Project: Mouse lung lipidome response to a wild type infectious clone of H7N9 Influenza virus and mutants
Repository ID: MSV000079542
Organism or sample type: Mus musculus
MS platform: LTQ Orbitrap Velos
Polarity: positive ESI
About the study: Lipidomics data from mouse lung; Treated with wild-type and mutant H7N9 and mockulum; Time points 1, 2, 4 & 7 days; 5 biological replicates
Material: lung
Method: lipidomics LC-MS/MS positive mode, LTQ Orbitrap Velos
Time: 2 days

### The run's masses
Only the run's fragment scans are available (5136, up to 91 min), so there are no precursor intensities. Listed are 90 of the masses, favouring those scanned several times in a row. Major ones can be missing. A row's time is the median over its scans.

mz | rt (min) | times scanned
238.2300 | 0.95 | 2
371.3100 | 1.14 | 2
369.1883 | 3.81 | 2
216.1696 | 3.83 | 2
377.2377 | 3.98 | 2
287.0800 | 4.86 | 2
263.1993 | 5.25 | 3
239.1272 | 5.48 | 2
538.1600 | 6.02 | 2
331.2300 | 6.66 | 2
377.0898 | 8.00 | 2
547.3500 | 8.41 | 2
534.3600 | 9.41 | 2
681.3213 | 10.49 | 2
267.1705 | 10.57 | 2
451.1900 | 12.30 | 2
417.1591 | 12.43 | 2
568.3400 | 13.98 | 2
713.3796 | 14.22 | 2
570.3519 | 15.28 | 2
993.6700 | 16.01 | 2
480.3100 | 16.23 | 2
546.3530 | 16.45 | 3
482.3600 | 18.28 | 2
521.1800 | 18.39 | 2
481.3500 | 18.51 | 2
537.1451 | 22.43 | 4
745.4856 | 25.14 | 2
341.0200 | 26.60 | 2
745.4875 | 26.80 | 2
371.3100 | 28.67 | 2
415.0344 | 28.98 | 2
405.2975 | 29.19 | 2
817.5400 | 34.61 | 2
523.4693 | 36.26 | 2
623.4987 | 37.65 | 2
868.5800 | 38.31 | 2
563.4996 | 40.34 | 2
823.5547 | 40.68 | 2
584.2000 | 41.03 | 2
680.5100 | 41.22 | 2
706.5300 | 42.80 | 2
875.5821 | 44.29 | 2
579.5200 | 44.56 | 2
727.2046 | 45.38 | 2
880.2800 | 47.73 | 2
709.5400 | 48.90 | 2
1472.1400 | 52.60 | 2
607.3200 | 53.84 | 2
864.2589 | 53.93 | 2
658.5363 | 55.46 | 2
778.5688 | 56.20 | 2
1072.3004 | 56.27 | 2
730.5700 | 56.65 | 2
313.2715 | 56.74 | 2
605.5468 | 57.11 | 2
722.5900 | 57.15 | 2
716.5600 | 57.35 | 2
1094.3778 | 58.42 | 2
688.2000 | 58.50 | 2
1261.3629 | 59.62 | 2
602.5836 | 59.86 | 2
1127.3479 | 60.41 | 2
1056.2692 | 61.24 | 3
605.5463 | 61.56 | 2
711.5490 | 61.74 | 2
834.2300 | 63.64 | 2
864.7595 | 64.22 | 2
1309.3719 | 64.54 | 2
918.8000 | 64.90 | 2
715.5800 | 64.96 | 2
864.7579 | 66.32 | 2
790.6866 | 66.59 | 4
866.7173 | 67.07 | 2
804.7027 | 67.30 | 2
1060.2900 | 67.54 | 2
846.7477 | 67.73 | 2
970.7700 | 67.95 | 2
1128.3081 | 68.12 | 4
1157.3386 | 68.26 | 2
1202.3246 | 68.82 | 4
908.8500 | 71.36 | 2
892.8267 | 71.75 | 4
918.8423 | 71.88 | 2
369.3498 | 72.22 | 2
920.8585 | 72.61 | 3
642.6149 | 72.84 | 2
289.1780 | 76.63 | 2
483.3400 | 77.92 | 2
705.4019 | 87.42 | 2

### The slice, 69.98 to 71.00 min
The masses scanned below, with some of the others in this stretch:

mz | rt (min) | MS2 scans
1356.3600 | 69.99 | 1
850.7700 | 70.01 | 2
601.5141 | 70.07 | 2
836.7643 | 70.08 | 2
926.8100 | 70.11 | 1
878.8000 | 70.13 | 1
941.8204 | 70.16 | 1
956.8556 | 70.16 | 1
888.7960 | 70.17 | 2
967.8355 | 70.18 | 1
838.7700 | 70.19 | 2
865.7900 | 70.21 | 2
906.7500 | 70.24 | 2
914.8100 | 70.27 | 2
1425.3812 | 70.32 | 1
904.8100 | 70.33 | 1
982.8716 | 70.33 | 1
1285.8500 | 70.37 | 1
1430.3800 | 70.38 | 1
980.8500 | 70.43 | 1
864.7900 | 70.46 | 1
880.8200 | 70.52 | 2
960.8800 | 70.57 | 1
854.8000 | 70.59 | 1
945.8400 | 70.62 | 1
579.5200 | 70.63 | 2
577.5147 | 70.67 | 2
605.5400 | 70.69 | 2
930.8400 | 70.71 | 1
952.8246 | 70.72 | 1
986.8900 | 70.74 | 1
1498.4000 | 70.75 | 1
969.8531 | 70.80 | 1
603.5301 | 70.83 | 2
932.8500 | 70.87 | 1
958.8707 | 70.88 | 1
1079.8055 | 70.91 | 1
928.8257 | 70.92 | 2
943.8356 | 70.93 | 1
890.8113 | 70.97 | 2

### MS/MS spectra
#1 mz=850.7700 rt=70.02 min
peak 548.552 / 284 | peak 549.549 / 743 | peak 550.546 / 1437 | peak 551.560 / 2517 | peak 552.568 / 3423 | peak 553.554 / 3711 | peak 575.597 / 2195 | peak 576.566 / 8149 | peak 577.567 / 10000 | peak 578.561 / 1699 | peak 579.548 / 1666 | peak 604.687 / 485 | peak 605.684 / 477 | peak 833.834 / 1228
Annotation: Best ion formula, uncertain: C53H102NO6+. The selected precursor is its M+2 isotope peak.

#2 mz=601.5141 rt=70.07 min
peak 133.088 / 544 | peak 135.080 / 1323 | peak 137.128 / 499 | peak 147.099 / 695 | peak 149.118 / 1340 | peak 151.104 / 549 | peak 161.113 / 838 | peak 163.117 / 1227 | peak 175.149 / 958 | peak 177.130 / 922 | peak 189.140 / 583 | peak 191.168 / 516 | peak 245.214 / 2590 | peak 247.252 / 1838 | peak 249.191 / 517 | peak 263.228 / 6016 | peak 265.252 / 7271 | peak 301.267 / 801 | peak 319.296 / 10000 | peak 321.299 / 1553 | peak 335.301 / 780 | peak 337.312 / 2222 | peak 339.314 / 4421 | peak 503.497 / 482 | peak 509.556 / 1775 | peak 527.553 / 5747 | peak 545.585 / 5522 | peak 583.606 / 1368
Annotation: Best ion formula, uncertain: C39H69O4+. This scan alone may not settle the call. Much of the strong signal is not assigned to this ion.

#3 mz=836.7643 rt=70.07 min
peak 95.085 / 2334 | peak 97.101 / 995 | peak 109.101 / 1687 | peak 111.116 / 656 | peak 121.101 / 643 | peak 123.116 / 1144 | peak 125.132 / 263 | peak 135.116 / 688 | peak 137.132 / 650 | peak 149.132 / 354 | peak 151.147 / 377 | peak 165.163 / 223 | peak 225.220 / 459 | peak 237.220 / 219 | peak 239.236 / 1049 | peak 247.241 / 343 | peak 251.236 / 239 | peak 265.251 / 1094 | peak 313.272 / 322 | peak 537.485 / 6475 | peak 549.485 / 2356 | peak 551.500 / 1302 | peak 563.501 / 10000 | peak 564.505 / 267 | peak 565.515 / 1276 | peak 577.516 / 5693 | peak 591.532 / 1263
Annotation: triacylglycerol; TG 49:1; C52H98O6; [M+NH4]+. Only the total of carbons and double bonds is known.
Fragment ions: 95.085: C7H11+ | 97.101: C7H13+ | 109.101: C8H13+ | 111.116: C8H15+ | 121.101: C9H13+ | 123.116: C9H15+ | 135.116: C10H15+ | 137.132: C10H17+ | 225.220: C15H29O+ | 239.236: C16H31O+ | 265.251: C18H33O+ | 537.485: C34H65O4+ | 549.485: C35H65O4+ | 551.500: C35H67O4+ | 563.501: C36H67O4+ | 565.515: C36H69O4+ | 577.516: C37H69O4+ | 591.532: C38H71O4+

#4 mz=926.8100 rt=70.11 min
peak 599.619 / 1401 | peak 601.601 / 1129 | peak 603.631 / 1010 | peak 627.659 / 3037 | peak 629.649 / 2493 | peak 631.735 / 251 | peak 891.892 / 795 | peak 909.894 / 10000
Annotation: Best ion formula, uncertain: C59H108NO6+. This scan alone may not settle the call. Much of the strong signal is not assigned to this ion.

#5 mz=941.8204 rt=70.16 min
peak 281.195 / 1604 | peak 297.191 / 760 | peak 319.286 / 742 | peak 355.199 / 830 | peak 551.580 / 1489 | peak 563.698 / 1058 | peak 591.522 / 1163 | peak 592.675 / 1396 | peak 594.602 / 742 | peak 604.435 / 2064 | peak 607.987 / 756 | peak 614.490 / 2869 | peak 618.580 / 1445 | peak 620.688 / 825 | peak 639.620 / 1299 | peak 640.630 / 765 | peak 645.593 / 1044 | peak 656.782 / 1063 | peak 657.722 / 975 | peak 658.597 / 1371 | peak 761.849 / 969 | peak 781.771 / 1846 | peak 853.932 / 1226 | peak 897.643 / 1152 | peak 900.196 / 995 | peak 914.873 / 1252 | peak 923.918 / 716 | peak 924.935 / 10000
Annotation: Best ion formula, uncertain: C59H109N2O6+. Another ion of the same compound would help confirm this.

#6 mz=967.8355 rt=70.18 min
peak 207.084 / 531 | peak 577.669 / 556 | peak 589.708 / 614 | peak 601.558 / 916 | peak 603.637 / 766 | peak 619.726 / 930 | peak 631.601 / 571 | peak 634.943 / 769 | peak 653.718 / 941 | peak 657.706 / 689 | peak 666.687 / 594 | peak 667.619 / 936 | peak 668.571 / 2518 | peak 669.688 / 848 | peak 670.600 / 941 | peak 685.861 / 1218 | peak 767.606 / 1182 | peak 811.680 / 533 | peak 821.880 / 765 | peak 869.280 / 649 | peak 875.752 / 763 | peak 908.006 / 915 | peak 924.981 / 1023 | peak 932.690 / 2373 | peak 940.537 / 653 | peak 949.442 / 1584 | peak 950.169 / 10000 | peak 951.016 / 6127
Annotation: Best ion formula, uncertain: C61H111N2O6+. Another ion of the same compound would help confirm this.

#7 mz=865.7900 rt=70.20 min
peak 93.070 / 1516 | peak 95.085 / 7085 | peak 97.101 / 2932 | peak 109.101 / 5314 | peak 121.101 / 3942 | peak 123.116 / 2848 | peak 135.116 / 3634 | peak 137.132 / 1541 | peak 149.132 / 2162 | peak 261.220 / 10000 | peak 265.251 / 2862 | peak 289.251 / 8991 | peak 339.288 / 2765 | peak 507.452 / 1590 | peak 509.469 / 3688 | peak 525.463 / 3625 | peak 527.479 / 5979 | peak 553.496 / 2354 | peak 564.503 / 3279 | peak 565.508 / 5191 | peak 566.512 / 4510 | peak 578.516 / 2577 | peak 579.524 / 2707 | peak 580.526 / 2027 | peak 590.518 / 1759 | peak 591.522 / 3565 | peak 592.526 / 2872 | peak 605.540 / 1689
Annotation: Best ion formula, uncertain: C53H105N2O6+. Another ion of the same compound would help confirm this.
Fragment ions: 93.070: C7H9+ | 95.085: C7H11+ | 97.101: C7H13+ | 109.101: C8H13+ | 121.101: C9H13+ | 123.116: C9H15+ | 135.116: C10H15+ | 137.132: C10H17+ | 149.132: C11H17+ | 261.220: C18H29O+ | 265.251: C18H33O+ | 289.251: C20H33O+ | 339.288: C21H39O3+ | 566.512: C35H68NO4+ | 580.526: C36H70NO4+ | 592.526: C37H70NO4+

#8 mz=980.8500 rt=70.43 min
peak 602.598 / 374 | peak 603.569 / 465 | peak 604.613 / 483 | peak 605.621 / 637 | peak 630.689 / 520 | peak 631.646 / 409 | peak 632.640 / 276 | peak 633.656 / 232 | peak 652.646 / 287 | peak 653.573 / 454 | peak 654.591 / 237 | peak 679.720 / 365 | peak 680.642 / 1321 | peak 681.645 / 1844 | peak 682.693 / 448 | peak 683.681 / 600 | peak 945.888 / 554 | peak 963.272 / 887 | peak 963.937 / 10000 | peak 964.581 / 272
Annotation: Best ion formula, uncertain: C63H112NO6+. The selected precursor is its M+2 isotope peak.

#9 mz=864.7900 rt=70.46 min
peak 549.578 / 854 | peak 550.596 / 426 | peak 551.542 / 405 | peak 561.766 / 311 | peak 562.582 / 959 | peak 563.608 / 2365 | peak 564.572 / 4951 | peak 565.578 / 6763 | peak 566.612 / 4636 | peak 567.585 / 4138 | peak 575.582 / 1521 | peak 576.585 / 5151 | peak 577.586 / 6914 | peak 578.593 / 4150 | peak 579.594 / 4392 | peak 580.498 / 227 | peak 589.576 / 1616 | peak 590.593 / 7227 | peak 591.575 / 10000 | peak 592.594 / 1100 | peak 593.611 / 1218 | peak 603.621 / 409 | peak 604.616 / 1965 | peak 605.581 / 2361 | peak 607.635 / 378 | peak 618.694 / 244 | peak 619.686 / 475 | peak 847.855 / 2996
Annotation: Best ion formula, uncertain: C54H104NO6+. The selected precursor is its M+2 isotope peak.

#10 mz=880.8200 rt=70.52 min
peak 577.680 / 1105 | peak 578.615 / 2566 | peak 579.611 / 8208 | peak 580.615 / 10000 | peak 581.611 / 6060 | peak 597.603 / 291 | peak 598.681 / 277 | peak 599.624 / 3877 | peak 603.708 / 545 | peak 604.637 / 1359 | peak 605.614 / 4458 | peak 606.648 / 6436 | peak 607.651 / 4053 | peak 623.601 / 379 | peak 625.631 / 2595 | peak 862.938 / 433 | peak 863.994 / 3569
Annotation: Best ion formula, uncertain: C55H108NO6+. The selected precursor is its M+2 isotope peak.

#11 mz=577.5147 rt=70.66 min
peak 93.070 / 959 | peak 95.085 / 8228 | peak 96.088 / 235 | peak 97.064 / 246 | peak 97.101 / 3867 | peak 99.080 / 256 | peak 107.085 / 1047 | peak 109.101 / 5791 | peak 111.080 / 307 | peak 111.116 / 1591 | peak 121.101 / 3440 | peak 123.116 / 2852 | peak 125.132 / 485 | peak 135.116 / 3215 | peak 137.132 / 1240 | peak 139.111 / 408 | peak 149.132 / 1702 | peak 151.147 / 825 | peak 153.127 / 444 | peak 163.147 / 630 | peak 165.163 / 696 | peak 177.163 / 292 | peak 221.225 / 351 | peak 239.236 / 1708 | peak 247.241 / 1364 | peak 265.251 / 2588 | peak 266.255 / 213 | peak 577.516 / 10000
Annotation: Ion formula C37H69O4+; adduct and structure open. Likely class: Glycerolipids.
Fragment ions: 93.070: C7H9+ | 95.085: C7H11+ | 97.101: C7H13+ | 107.085: C8H11+ | 109.101: C8H13+ | 111.116: C8H15+ | 121.101: C9H13+ | 123.116: C9H15+ | 125.132: C9H17+ | 135.116: C10H15+ | 137.132: C10H17+ | 139.111: C9H15O+ | 149.132: C11H17+ | 151.147: C11H19+ | 153.127: C10H17O+ | 163.147: C12H19+ | 165.163: C12H21+ | 221.225: C16H29+ | 239.236: C16H31O+ | 247.241: C18H31+ | 265.251: C18H33O+ | 577.516: C37H69O4+ (precursor)

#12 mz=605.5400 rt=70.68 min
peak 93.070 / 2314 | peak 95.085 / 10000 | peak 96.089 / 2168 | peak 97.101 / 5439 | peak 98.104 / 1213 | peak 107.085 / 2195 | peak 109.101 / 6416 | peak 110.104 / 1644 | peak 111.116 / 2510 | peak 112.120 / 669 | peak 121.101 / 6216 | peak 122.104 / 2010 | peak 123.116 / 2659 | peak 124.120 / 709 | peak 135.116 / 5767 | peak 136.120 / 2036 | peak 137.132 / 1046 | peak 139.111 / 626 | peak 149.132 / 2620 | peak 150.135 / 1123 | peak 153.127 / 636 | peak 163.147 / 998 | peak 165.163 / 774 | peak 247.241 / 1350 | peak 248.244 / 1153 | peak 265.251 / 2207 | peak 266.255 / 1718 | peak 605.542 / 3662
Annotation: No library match. Formula: undetermined. Fragments with one fitting formula: 165.163 C12H21+, 163.147 C12H19+, 153.127 C10H17O+, 149.132 C11H17+, 139.111 C9H15O+, 137.132 C10H17+, 135.116 C10H15+, 123.116 C9H15+, 121.101 C9H13+, 111.116 C8H15+, 109.101 C8H13+, 107.085 C8H11+, 97.101 C7H13+, 95.085 C7H11+, 93.070 C7H9+.

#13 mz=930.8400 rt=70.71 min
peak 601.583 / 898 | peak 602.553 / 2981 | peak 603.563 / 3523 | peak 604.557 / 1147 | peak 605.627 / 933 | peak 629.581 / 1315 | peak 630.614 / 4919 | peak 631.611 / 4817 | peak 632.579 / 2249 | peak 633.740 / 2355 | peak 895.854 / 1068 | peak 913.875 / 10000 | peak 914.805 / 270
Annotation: Best ion formula, uncertain: C59H112NO6+. This scan alone may not settle the call.

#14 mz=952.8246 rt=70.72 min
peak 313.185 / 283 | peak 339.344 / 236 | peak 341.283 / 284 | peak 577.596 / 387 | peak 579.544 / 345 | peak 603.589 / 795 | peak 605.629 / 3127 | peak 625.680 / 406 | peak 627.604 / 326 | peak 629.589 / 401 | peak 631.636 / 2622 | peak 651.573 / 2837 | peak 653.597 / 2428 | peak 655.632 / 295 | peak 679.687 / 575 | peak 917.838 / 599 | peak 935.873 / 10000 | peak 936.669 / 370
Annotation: Best ion formula, uncertain: C61H110NO6+.

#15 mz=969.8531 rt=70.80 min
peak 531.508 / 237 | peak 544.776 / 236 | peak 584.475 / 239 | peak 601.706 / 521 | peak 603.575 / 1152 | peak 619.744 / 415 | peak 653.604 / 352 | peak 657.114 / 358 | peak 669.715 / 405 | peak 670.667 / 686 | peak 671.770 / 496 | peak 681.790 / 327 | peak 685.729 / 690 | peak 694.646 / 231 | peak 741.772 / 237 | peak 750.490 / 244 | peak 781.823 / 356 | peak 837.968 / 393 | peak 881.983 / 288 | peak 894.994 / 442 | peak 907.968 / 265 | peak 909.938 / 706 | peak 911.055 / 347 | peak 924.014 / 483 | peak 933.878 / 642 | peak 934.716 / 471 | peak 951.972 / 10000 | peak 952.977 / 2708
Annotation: Ion formula C61H113N2O6+; adduct and structure open. Another ion of the same compound would help confirm this. Much of the strong signal is not assigned to this ion.

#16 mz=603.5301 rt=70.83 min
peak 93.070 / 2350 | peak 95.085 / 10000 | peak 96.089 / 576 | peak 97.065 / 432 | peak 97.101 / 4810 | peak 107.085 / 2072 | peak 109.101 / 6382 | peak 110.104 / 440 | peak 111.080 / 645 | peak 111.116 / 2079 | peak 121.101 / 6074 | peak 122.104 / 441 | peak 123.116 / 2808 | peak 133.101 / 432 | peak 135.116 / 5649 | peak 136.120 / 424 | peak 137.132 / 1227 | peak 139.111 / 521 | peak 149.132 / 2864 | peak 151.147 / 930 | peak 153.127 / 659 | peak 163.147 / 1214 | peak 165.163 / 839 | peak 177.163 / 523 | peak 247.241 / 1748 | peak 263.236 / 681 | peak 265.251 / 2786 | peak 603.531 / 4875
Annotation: Ion C39H71O4+, likely [M+H-H2O]+ of C39H72O5; structure open.
Fragment ions: 93.070: C7H9+ | 95.085: C7H11+ | 97.065: C6H9O+ | 97.101: C7H13+ | 107.085: C8H11+ | 109.101: C8H13+ | 111.080: C7H11O+ | 111.116: C8H15+ | 121.101: C9H13+ | 123.116: C9H15+ | 133.101: C10H13+ | 135.116: C10H15+ | 137.132: C10H17+ | 139.111: C9H15O+ | 149.132: C11H17+ | 151.147: C11H19+ | 153.127: C10H17O+ | 163.147: C12H19+ | 165.163: C12H21+ | 177.163: C13H21+ | 247.241: C18H31+ | 263.236: C18H31O+ | 265.251: C18H33O+ | 603.531: C39H71O4+ (precursor)

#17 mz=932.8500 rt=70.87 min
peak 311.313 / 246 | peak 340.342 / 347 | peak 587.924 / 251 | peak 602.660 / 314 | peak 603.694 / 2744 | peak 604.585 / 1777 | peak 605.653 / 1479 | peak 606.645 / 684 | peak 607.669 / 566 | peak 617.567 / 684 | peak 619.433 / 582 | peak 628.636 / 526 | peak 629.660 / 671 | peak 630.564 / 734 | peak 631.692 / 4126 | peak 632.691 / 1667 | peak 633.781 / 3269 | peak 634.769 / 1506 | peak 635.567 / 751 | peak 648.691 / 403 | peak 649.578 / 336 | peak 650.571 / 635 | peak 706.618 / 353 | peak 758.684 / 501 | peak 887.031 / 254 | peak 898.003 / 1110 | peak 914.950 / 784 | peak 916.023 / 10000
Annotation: Best ion formula, uncertain: C59H112NO6+. The selected precursor is its M+2 isotope peak.

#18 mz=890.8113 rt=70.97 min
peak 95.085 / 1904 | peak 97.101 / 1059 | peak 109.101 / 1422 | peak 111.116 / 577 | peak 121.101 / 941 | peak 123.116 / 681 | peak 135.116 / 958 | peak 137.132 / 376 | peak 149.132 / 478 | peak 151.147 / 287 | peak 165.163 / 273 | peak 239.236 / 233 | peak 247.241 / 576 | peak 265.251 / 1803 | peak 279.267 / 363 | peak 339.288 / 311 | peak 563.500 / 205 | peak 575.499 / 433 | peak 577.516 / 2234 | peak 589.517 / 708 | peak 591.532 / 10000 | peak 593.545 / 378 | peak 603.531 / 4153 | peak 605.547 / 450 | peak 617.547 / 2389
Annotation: Lipid: TG 53:2 (C56H104O6, [M+NH4]+). Sum composition; the individual chains are not resolved.
Fragment ions: 95.085: C7H11+ | 97.101: C7H13+ | 109.101: C8H13+ | 111.116: C8H15+ | 121.101: C9H13+ | 123.116: C9H15+ | 135.116: C10H15+ | 149.132: C11H17+ | 247.241: C18H31+ | 265.251: C18H33O+ | 575.499: C37H67O4+ | 577.516: C37H69O4+ | 589.517: C38H69O4+ | 591.532: C38H71O4+ | 603.531: C39H71O4+ | 605.547: C39H73O4+ | 617.547: C40H73O4+

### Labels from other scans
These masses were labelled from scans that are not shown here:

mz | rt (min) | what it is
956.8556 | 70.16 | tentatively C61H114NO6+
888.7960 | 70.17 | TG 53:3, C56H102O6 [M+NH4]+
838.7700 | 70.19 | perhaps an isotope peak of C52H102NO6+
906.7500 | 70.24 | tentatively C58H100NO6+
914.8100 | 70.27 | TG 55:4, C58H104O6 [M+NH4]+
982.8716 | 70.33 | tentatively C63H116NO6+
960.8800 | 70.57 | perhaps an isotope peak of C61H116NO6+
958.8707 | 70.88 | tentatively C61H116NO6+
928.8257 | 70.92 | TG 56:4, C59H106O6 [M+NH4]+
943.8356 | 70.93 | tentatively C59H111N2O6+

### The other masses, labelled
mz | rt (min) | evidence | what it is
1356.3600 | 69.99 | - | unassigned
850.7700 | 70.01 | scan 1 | perhaps an isotope peak of C53H102NO6+
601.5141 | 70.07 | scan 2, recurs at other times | tentatively C39H69O4+ (the spectrum may be mixed) (perhaps background, or a peak's tail)
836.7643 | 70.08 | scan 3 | TG 49:1, C52H98O6 [M+NH4]+
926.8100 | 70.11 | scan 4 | tentatively C59H108NO6+ (the spectrum may be mixed)
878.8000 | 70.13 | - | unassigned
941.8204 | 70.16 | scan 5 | tentatively C59H109N2O6+
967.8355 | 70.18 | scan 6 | tentatively C61H111N2O6+
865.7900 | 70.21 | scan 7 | tentatively C53H105N2O6+
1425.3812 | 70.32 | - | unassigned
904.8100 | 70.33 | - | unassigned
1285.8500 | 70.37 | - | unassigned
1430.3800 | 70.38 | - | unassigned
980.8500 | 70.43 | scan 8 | perhaps an isotope peak of C63H112NO6+
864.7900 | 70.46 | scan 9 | perhaps an isotope peak of C54H104NO6+
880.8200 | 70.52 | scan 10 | perhaps an isotope peak of C55H108NO6+
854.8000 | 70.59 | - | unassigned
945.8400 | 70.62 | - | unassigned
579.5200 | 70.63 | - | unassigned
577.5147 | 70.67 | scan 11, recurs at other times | C37H69O4+ (perhaps background, or a peak's tail)
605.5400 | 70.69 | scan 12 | unassigned
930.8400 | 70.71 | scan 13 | tentatively C59H112NO6+
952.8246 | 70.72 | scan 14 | tentatively C61H110NO6+
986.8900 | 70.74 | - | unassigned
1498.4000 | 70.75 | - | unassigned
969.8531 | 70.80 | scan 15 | probably C61H113N2O6+ (the spectrum may be mixed)
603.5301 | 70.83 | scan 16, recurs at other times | probably C39H72O5 [M+H-H2O]+ (perhaps background, or a peak's tail)
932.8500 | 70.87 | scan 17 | perhaps an isotope peak of C59H112NO6+
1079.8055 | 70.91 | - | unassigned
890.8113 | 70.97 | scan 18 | TG 53:2, C56H104O6 [M+NH4]+